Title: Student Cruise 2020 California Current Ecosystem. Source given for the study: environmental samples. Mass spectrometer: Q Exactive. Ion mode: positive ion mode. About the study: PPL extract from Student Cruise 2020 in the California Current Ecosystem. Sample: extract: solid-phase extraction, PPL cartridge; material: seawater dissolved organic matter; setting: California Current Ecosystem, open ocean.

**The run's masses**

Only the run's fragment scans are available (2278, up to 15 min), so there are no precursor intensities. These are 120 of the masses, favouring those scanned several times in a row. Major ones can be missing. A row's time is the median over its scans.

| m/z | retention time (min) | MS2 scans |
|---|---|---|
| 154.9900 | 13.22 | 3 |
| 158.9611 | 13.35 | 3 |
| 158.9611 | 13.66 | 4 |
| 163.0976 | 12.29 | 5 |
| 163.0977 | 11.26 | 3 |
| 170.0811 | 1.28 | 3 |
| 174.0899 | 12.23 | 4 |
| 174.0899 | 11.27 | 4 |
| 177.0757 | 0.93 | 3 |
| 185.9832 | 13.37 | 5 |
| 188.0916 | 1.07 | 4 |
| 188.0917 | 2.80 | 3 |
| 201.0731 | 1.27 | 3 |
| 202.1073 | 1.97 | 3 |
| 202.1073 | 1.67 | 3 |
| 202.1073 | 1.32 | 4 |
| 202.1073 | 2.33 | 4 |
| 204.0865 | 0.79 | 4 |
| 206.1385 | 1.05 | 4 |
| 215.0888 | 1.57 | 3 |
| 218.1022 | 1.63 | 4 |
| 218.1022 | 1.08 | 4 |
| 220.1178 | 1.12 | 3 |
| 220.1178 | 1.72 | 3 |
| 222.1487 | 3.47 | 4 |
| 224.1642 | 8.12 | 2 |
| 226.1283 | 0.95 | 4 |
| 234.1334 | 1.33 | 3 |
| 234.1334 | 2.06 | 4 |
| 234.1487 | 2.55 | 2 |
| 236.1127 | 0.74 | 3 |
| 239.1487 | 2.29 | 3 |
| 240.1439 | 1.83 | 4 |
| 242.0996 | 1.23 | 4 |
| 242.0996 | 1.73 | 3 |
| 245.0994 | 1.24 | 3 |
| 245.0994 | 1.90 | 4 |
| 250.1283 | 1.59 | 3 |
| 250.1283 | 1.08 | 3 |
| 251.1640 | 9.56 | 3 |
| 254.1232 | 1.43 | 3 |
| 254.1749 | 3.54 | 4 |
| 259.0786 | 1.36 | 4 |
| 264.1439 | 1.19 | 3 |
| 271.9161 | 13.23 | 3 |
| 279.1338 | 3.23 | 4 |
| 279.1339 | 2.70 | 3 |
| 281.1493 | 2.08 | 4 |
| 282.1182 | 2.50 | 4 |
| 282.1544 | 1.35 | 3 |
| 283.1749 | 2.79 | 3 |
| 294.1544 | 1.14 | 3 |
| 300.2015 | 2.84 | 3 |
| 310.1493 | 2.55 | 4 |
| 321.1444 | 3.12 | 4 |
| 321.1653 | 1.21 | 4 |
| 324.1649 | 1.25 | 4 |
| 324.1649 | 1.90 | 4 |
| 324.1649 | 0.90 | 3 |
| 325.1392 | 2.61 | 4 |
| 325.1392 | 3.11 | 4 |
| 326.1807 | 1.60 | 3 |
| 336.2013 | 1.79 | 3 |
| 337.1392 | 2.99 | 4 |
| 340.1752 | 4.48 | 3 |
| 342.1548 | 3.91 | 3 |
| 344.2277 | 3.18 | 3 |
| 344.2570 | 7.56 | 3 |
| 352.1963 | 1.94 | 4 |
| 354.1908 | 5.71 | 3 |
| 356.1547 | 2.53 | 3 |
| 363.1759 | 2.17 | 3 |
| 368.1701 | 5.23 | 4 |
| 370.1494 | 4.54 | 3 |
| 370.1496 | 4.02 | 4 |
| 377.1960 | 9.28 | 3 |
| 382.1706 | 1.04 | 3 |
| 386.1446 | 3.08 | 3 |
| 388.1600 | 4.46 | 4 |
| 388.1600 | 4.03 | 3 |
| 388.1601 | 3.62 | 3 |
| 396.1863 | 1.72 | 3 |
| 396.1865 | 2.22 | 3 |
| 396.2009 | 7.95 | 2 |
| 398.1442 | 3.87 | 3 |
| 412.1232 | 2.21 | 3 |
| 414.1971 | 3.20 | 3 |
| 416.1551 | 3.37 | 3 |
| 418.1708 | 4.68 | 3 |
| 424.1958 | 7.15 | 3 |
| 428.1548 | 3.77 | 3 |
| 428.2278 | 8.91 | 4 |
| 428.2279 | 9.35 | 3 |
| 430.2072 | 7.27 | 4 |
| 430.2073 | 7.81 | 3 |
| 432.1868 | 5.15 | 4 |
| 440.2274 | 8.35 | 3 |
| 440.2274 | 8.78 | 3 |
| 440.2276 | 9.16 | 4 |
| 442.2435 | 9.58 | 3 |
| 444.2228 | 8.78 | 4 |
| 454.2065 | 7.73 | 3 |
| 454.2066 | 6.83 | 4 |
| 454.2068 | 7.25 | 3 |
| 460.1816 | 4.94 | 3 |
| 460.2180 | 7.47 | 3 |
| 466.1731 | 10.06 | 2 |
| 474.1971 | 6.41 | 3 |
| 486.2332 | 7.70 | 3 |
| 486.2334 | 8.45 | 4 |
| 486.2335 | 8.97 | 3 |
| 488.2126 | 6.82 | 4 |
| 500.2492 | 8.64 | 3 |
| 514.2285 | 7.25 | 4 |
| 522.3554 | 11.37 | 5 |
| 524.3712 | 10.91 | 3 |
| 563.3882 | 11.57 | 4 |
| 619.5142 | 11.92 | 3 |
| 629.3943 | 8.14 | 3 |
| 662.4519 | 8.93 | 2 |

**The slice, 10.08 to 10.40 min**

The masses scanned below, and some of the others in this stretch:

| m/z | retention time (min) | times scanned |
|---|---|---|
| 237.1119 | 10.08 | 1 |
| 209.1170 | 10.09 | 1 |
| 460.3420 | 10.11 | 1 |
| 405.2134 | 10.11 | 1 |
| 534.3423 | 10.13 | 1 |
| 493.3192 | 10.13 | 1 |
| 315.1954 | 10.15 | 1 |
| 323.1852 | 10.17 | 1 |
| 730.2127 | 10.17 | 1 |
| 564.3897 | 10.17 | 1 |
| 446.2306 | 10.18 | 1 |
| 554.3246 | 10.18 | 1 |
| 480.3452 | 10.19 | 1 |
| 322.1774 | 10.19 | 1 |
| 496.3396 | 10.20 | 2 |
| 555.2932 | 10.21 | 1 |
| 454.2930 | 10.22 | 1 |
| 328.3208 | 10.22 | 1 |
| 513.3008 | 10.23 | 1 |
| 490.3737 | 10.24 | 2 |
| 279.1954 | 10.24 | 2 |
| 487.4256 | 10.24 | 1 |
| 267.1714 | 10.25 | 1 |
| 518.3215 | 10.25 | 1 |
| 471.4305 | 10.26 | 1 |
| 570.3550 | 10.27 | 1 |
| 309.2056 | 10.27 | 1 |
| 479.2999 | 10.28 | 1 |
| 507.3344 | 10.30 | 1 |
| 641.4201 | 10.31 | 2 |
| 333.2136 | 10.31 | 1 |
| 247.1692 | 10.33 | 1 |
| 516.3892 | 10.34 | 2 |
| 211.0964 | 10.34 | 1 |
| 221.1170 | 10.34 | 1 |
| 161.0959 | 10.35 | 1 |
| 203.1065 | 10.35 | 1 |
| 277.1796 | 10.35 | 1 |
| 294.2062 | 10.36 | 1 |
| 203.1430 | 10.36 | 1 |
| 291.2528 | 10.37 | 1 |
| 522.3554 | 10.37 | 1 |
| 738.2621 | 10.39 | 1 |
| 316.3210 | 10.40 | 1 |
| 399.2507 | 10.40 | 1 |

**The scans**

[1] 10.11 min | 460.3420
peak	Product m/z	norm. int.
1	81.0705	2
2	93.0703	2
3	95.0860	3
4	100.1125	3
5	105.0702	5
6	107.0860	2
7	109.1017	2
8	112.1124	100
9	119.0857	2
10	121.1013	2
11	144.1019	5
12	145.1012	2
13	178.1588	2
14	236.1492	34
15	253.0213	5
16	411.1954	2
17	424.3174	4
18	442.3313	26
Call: The ion is C28H46NO4+.
Annotated peaks:
  105.0702 = C8H9+
  112.1124 = C7H14N+
  144.1019 = C7H14NO2+

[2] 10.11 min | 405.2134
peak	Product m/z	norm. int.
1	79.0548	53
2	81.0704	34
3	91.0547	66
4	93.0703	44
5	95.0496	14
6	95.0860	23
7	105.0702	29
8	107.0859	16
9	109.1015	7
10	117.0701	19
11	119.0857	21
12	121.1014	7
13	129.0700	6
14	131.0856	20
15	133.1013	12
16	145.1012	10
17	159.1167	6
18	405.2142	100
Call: Tentative formulas, best first: C20H29N4O5+ 0.08. Small ions: 145.1012 C11H13+, 133.1013 C10H13+, 131.0856 C10H11+, 129.0700 C10H9+, 121.1014 C9H13+, 119.0857 C9H11+, 117.0701 C9H9+, 109.1015 C8H13+, 107.0859 C8H11+, 105.0702 C8H9+, 95.0860 C7H11+, 95.0496 C6H7O+, 93.0703 C7H9+, 91.0547 C7H7+, 81.0704 C6H9+, 79.0548 C6H7+. Commonly read as 91.0547 (benzyl or tropylium), though other structures fit.

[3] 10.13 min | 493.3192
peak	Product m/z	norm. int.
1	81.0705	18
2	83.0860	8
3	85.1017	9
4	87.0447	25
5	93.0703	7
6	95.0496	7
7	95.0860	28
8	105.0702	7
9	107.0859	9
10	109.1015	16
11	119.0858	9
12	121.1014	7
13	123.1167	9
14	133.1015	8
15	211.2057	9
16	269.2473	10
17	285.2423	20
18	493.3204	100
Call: Small ions: 133.1015 C10H13+, 123.1167 C9H15+, 121.1014 C9H13+, 119.0858 C9H11+, 109.1015 C8H13+, 107.0859 C8H11+, 105.0702 C8H9+, 95.0860 C7H11+, 95.0496 C6H7O+, 93.0703 C7H9+, 87.0447 C4H7O2+, 85.1017 C6H13+, 83.0860 C6H11+, 81.0705 C6H9+.

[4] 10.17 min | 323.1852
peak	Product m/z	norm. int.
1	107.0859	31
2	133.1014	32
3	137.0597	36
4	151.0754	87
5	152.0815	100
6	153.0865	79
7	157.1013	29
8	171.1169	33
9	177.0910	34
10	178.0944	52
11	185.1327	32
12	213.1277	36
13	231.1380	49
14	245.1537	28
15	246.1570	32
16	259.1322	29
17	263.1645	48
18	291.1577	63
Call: Ion C18H27O5+, likely [M+H]+ of C18H26O5; structure open.
Annotated peaks:
  107.0859 = C8H11+
  133.1014 = C10H13+
  137.0597 = C8H9O2+
  151.0754 = C9H11O2+
  157.1013 = C12H13+
  171.1169 = C13H15+
  177.0910 = C11H13O2+
  185.1327 = C14H17+
  213.1277 = C15H17O+
  231.1380 = C15H19O2+
  245.1537 = C16H21O2+
  263.1645 = C16H23O3+

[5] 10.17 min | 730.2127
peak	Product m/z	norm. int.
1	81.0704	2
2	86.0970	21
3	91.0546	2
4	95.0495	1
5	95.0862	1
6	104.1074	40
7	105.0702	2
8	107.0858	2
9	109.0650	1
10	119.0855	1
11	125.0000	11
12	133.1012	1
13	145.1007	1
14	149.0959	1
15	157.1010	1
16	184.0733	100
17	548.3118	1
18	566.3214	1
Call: Small ions: 104.1074 C5H14NO+, 86.0970 C5H12N+. Commonly read as 104.1074 (choline), though other structures fit.

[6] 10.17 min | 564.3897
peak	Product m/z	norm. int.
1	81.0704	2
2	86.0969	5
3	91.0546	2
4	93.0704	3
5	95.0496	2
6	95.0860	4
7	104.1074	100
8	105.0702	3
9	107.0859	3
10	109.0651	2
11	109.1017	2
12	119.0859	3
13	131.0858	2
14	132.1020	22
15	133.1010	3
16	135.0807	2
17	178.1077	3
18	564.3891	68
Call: Ion formula probably C32H54NO7+. This ion alone may not settle the call.
Annotated peaks:
  86.0969 = C5H12N+
  95.0860 = C7H11+
  104.1074 = C5H14NO+
  132.1020 = C6H14NO2+
  564.3891 = C32H54NO7+ (precursor)

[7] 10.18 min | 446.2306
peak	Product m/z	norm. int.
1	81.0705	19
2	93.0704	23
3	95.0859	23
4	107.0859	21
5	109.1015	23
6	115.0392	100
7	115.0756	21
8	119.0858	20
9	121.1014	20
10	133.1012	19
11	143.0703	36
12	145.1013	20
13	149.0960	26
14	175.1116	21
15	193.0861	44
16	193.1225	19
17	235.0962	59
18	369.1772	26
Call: Small ions: 145.1013 C11H13+, 143.0703 C7H11O3+, 133.1012 C10H13+, 121.1014 C9H13+, 119.0858 C9H11+, 115.0756 C6H11O2+, 115.0392 C5H7O3+, 109.1015 C8H13+, 107.0859 C8H11+, 95.0859 C7H11+, 93.0704 C7H9+, 81.0705 C6H9+.

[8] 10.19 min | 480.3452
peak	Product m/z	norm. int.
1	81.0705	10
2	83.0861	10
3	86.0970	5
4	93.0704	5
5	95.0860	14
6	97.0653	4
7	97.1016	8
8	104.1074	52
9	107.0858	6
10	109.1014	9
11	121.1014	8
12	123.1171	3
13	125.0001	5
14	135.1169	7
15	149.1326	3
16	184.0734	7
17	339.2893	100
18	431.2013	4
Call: Probably LPE O-19:1, C24H50NO6P, as [M+H]+.
Annotated peaks:
  81.0705 = C6H9+
  83.0861 = C6H11+
  86.0970 = C5H12N+
  93.0704 = C7H9+
  95.0860 = C7H11+
  97.1016 = C7H13+
  104.1074 = C5H14NO+
  107.0858 = C8H11+
  109.1014 = C8H13+
  121.1014 = C9H13+
  125.0001 = C2H6O4P+
  135.1169 = C10H15+
  184.0734 = C5H15NO4P+
  339.2893 = C21H39O3+

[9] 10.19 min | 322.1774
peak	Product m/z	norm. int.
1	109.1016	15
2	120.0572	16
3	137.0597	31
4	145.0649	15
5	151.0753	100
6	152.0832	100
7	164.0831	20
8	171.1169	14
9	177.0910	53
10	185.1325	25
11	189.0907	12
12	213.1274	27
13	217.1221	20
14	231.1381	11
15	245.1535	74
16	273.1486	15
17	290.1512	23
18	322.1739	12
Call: Precursor loses CH4O to 290.1512. Small ions: 171.1169 C13H15+, 145.0649 C10H9O+, 109.1016 C8H13+.

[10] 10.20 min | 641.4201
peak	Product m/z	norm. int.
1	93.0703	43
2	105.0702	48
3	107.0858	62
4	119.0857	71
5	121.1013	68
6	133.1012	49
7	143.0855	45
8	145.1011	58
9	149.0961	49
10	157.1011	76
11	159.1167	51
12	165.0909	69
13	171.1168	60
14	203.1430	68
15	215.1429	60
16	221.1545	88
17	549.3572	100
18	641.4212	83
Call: The ion is C42H57O5+. Likely class: Prenol lipids.
Ranked candidates for C42H58O6 [M+H-H2O]+:
  Fucoxanthin, CC(=O)OC1CC(C)(C)C(=C=CC(C)=CC=CC(C)=CC=CC=C(C)C=CC=C(C)C(=O)CC23OC2(C)CC(O)CC3(C)C)C(C)(O)C1 23%
  other 77%
Annotated peaks:
  93.0703 = C7H9+
  105.0702 = C8H9+
  107.0858 = C8H11+
  119.0857 = C9H11+
  121.1013 = C9H13+
  133.1012 = C10H13+
  143.0855 = C11H11+
  145.1011 = C11H13+
  149.0961 = C10H13O+
  157.1011 = C12H13+
  159.1167 = C12H15+
  165.0909 = C10H13O2+
  171.1168 = C13H15+
  203.1430 = C14H19O+
  215.1429 = C15H19O+
  221.1545 = C14H21O2+
  641.4212 = C42H57O5+ (precursor)

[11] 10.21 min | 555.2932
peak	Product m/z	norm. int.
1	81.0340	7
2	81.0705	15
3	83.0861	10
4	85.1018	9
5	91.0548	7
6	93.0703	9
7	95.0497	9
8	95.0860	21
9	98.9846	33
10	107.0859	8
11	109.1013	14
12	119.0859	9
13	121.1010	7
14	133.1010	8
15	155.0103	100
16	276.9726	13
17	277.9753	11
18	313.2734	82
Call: Probably LPI 16:0, C25H49O12P, as [M+H-H2O]+.
Annotated peaks:
  81.0340 = C5H5O+
  81.0705 = C6H9+
  83.0861 = C6H11+
  85.1018 = C6H13+
  91.0548 = C7H7+
  93.0703 = C7H9+
  95.0497 = C6H7O+
  95.0860 = C7H11+
  98.9846 = H4O4P+
  107.0859 = C8H11+
  109.1013 = C8H13+
  119.0859 = C9H11+
  121.1010 = C9H13+
  133.1010 = C10H13+
  155.0103 = C3H8O5P+

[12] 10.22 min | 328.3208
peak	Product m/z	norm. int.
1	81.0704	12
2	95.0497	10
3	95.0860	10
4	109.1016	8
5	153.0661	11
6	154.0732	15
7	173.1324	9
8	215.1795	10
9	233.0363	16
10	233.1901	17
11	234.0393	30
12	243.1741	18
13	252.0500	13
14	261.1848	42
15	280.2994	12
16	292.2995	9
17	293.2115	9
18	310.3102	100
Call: The ion is C20H42NO2+.

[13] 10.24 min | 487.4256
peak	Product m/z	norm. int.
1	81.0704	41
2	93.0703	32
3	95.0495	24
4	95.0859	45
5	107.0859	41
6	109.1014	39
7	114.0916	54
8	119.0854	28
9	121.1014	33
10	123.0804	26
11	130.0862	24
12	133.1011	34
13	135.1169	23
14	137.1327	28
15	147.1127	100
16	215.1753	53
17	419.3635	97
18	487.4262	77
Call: Ion formula probably C31H55N2O2+.
Annotated peaks:
  81.0704 = C6H9+
  93.0703 = C7H9+
  95.0495 = C6H7O+
  95.0859 = C7H11+
  107.0859 = C8H11+
  109.1014 = C8H13+
  114.0916 = C6H12NO+
  119.0854 = C9H11+
  121.1014 = C9H13+
  123.0804 = C8H11O+
  130.0862 = C6H12NO2+
  133.1011 = C10H13+
  135.1169 = C10H15+
  137.1327 = C10H17+
  147.1127 = C6H15N2O2+
  215.1753 = C11H23N2O2+
  419.3635 = C26H47N2O2+
  487.4262 = C31H55N2O2+ (precursor)

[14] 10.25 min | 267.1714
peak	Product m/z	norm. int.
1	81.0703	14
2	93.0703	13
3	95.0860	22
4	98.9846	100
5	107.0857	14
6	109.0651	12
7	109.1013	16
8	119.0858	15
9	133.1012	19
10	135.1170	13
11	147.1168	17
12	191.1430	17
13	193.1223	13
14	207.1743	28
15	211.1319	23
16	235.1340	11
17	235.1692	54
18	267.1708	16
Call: Ion C12H28O4P+, likely [M+H]+ of C12H27O4P; structure open.
Ranked candidates for C12H27O4P [M+H]+:
  Tributyl phosphate, CCCCOP(=O)(OCCCC)OCCCC 16%
  other 84%
Annotated peaks:
  81.0703 = C6H9+
  93.0703 = C7H9+
  95.0860 = C7H11+
  98.9846 = H4O4P+
  107.0857 = C8H11+
  109.0651 = C7H9O+
  109.1013 = C8H13+
  119.0858 = C9H11+
  133.1012 = C10H13+
  135.1170 = C10H15+
  147.1168 = C11H15+
  267.1708 = C12H28O4P+ (precursor)

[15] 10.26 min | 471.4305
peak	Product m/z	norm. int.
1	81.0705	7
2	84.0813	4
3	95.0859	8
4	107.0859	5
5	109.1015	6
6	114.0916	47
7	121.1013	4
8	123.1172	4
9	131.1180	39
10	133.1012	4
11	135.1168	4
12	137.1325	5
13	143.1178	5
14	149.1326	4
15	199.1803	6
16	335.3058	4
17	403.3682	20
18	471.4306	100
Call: The ion is C31H55N2O+. Likely class: Prenol lipids.
Annotated peaks:
  81.0705 = C6H9+
  84.0813 = C5H10N+
  95.0859 = C7H11+
  107.0859 = C8H11+
  109.1015 = C8H13+
  114.0916 = C6H12NO+
  121.1013 = C9H13+
  123.1172 = C9H15+
  131.1180 = C6H15N2O+
  133.1012 = C10H13+
  135.1168 = C10H15+
  137.1325 = C10H17+
  143.1178 = C7H15N2O+
  149.1326 = C11H17+
  199.1803 = C11H23N2O+
  335.3058 = C21H39N2O+
  403.3682 = C26H47N2O+
  471.4306 = C31H55N2O+ (precursor)

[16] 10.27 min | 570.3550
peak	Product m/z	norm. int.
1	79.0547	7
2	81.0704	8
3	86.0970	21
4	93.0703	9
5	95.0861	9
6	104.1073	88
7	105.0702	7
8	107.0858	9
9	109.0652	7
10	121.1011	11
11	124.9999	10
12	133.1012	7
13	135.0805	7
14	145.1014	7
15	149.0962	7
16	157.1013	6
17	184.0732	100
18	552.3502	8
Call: Fragments are those of a lysophosphatidylcholine. Mass fits LPC 22:5, C30H52NO7P, as [M+H]+.
Annotated peaks:
  79.0547 = C6H7+
  81.0704 = C6H9+
  86.0970 = C5H12N+
  93.0703 = C7H9+
  95.0861 = C7H11+
  104.1073 = C5H14NO+
  105.0702 = C8H9+
  107.0858 = C8H11+
  109.0652 = C7H9O+
  121.1011 = C9H13+
  124.9999 = C2H6O4P+
  133.1012 = C10H13+
  135.0805 = C9H11O+
  145.1014 = C11H13+
  149.0962 = C10H13O+
  157.1013 = C12H13+
  184.0732 = C5H15NO4P+

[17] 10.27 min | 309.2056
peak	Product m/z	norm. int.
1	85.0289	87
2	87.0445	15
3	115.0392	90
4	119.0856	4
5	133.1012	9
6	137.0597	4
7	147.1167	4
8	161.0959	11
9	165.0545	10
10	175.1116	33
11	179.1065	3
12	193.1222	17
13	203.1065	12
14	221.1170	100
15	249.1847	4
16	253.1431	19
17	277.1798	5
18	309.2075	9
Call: Ion C18H29O4+, likely [M+H]+ of C18H28O4; structure open.
Annotated peaks:
  85.0289 = C4H5O2+
  87.0445 = C4H7O2+
  115.0392 = C5H7O3+
  119.0856 = C9H11+
  133.1012 = C10H13+
  137.0597 = C8H9O2+
  161.0959 = C11H13O+
  165.0545 = C9H9O3+
  175.1116 = C12H15O+
  193.1222 = C12H17O2+
  221.1170 = C13H17O3+
  249.1847 = C16H25O2+
  277.1798 = C17H25O3+
  309.2075 = C18H29O4+ (precursor)

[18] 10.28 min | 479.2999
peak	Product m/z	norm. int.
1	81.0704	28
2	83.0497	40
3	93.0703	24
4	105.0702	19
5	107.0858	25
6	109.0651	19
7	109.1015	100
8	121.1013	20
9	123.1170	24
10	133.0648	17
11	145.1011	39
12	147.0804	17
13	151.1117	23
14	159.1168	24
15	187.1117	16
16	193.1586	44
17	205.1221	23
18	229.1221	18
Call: The ion is C27H43O7+.
Annotated peaks:
  81.0704 = C6H9+
  83.0497 = C5H7O+
  93.0703 = C7H9+
  105.0702 = C8H9+
  107.0858 = C8H11+
  109.0651 = C7H9O+
  109.1015 = C8H13+
  121.1013 = C9H13+
  123.1170 = C9H15+
  133.0648 = C9H9O+
  145.1011 = C11H13+
  147.0804 = C10H11O+
  151.1117 = C10H15O+
  159.1168 = C12H15+
  187.1117 = C13H15O+
  193.1586 = C13H21O+
  205.1221 = C13H17O2+
  229.1221 = C15H17O2+

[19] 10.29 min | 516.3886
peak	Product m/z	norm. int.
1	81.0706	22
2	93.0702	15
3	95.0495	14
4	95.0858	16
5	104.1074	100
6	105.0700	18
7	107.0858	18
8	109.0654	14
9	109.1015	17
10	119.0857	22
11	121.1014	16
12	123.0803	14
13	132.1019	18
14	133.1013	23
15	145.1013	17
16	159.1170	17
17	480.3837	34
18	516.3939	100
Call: Small ions: 159.1170 C12H15+, 145.1013 C11H13+, 133.1013 C10H13+, 132.1019 C6H14NO2+, 123.0803 C8H11O+, 121.1014 C9H13+, 119.0857 C9H11+, 109.1015 C8H13+, 109.0654 C7H9O+, 107.0858 C8H11+, 105.0700 C8H9+, 104.1074 C5H14NO+, 95.0858 C7H11+, 95.0495 C6H7O+, 93.0702 C7H9+. Commonly read as 104.1074 (choline), though other structures fit.

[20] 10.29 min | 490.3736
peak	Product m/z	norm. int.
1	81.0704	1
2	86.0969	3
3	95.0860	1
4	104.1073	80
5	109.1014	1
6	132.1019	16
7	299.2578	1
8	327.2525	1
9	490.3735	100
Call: The ion is C26H52NO7+.
Annotated peaks:
  104.1073 = C5H14NO+
  132.1019 = C6H14NO2+
  490.3735 = C26H52NO7+ (precursor)

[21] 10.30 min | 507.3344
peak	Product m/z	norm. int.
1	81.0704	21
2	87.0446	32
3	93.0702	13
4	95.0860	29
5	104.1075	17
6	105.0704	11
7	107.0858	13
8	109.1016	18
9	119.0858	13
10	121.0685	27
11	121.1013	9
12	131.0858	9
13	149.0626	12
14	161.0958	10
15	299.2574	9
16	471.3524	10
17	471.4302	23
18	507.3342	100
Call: Small ions: 131.0858 C10H11+, 121.1013 C9H13+, 119.0858 C9H11+, 109.1016 C8H13+, 107.0858 C8H11+, 105.0704 C8H9+, 104.1075 C5H14NO+, 95.0860 C7H11+, 93.0702 C7H9+, 87.0446 C4H7O2+, 81.0704 C6H9+. Commonly read as 104.1075 (choline), though other structures fit.

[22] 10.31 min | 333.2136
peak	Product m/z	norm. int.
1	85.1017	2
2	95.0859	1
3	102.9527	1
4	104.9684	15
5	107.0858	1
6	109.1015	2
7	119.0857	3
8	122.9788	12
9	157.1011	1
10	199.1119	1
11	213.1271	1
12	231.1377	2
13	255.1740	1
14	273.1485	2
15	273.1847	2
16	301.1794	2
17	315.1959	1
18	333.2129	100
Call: Small ions: 119.0857 C9H11+, 109.1015 C8H13+, 107.0858 C8H11+, 95.0859 C7H11+, 85.1017 C6H13+.

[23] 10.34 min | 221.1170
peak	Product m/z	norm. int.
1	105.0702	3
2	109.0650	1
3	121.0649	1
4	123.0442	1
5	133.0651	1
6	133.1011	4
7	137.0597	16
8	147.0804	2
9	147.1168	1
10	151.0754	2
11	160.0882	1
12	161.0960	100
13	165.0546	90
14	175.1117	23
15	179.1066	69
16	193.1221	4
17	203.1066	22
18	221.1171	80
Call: Ion C13H17O3+, likely [M+H]+ of C13H16O3; structure open.
Ranked candidates for C13H16O3 [M+H]+:
  CC(=O)C=CC12OC1(C)C=CC(=O)C2(C)C 29%
  7-tert-butyl-1-oxaspiro[4.5]deca-6,9-diene-2,8-dione, CC(C)(C)C1=CC2(C=CC1=O)CCC(=O)O2 5%
  other 66%
Annotated peaks:
  133.1011 = C10H13+
  137.0597 = C8H9O2+
  161.0960 = C11H13O+
  165.0546 = C9H9O3+
  175.1117 = C12H15O+
  179.1066 = C11H15O2+
  193.1221 = C12H17O2+
  203.1066 = C13H15O2+
  221.1171 = C13H17O3+ (precursor)

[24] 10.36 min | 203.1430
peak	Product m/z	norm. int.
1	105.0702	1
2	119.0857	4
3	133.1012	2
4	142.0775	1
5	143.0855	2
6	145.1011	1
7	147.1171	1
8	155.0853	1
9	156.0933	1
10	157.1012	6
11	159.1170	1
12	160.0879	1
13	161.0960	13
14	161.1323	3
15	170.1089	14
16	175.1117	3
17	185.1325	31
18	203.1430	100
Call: Ion C14H19O+, likely [M+H]+ of C14H18O; structure open.
Annotated peaks:
  119.0857 = C9H11+
  133.1012 = C10H13+
  143.0855 = C11H11+
  157.1012 = C12H13+
  161.0960 = C11H13O+
  161.1323 = C12H17+
  170.1089 = C13H14+•
  175.1117 = C12H15O+
  185.1325 = C14H17+
  203.1430 = C14H19O+ (precursor)

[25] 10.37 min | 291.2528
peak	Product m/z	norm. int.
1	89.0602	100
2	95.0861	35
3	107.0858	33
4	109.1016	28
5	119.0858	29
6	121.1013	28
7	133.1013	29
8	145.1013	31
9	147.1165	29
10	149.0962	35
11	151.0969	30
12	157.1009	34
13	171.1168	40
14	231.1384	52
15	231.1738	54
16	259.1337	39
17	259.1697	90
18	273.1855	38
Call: [M+H]+ of C16H34O4; a weak lead is 2-[2-(2-decoxyethoxy)ethoxy]ethanol, CCCCCCCCCCOCCOCCOCCO or something close to it.

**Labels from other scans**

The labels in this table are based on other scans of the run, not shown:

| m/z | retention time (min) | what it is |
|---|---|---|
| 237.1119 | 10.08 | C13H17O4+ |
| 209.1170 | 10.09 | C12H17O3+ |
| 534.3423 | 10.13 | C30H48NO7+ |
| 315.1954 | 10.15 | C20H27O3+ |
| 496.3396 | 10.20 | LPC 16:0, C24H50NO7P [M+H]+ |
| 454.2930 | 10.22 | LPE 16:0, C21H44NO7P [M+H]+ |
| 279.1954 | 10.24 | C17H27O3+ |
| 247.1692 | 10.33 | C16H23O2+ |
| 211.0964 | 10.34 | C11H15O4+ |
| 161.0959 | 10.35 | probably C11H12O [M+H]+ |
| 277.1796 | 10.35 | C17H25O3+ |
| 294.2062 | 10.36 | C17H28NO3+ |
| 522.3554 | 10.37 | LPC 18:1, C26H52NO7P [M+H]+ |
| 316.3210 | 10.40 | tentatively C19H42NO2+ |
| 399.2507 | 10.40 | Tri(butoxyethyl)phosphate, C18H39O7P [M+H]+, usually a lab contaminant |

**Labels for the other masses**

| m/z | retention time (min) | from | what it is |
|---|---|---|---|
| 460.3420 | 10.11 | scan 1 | C28H46NO4+ |
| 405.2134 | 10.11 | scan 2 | unknown |
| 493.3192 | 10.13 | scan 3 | unknown |
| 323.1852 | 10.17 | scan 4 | probably C18H26O5 [M+H]+ |
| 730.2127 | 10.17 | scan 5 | unknown |
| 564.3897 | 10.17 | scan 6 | tentatively C32H54NO7+ |
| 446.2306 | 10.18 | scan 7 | unknown |
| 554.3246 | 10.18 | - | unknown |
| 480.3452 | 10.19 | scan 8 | likely LPE O-19:1, C24H50NO6P [M+H]+ |
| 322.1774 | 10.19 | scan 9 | unknown |
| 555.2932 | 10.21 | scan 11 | likely LPI 16:0, C25H49O12P [M+H-H2O]+ |
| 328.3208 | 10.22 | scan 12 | probably C20H42NO2+ |
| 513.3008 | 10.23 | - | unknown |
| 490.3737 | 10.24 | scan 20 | C26H52NO7+ |
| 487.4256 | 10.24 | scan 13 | tentatively C31H55N2O2+ |
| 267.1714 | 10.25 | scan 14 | probably C12H27O4P [M+H]+ |
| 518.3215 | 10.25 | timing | probably [M+Na]+ of the molecule that gives 496.3396 (LPC 16:0) |
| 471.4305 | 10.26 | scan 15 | C31H55N2O+ |
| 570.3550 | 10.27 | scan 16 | LPC 22:5, C30H52NO7P [M+H]+ |
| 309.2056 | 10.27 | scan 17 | probably C18H28O4 [M+H]+ |
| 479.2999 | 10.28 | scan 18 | C27H43O7+ |
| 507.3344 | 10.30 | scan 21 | unknown |
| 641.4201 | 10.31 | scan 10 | C42H57O5+ |
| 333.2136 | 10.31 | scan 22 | unknown |
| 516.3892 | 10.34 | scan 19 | unknown |
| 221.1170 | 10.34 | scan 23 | probably C13H16O3 [M+H]+ |
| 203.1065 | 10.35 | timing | probably [M+H-H2O]+ of the molecule that gives 221.1170 (C13H16O3) |
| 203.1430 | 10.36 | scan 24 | probably C14H18O [M+H]+ |
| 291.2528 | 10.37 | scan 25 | tentatively 2-[2-(2-decoxyethoxy)ethoxy]ethanol or an isomer, C16H34O4 [M+H]+, usually a lab contaminant |
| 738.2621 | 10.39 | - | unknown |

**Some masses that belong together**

- At 10.20 min, 2 masses probably come from one molecule, LPC 16:0 (C24H50NO7P): 496.3396 [M+H]+ and 518.3215 [M+Na]+.
- At 10.34 min, 2 masses probably come from one molecule, C13H16O3: 221.1170 [M+H]+ and 203.1065 [M+H-H2O]+.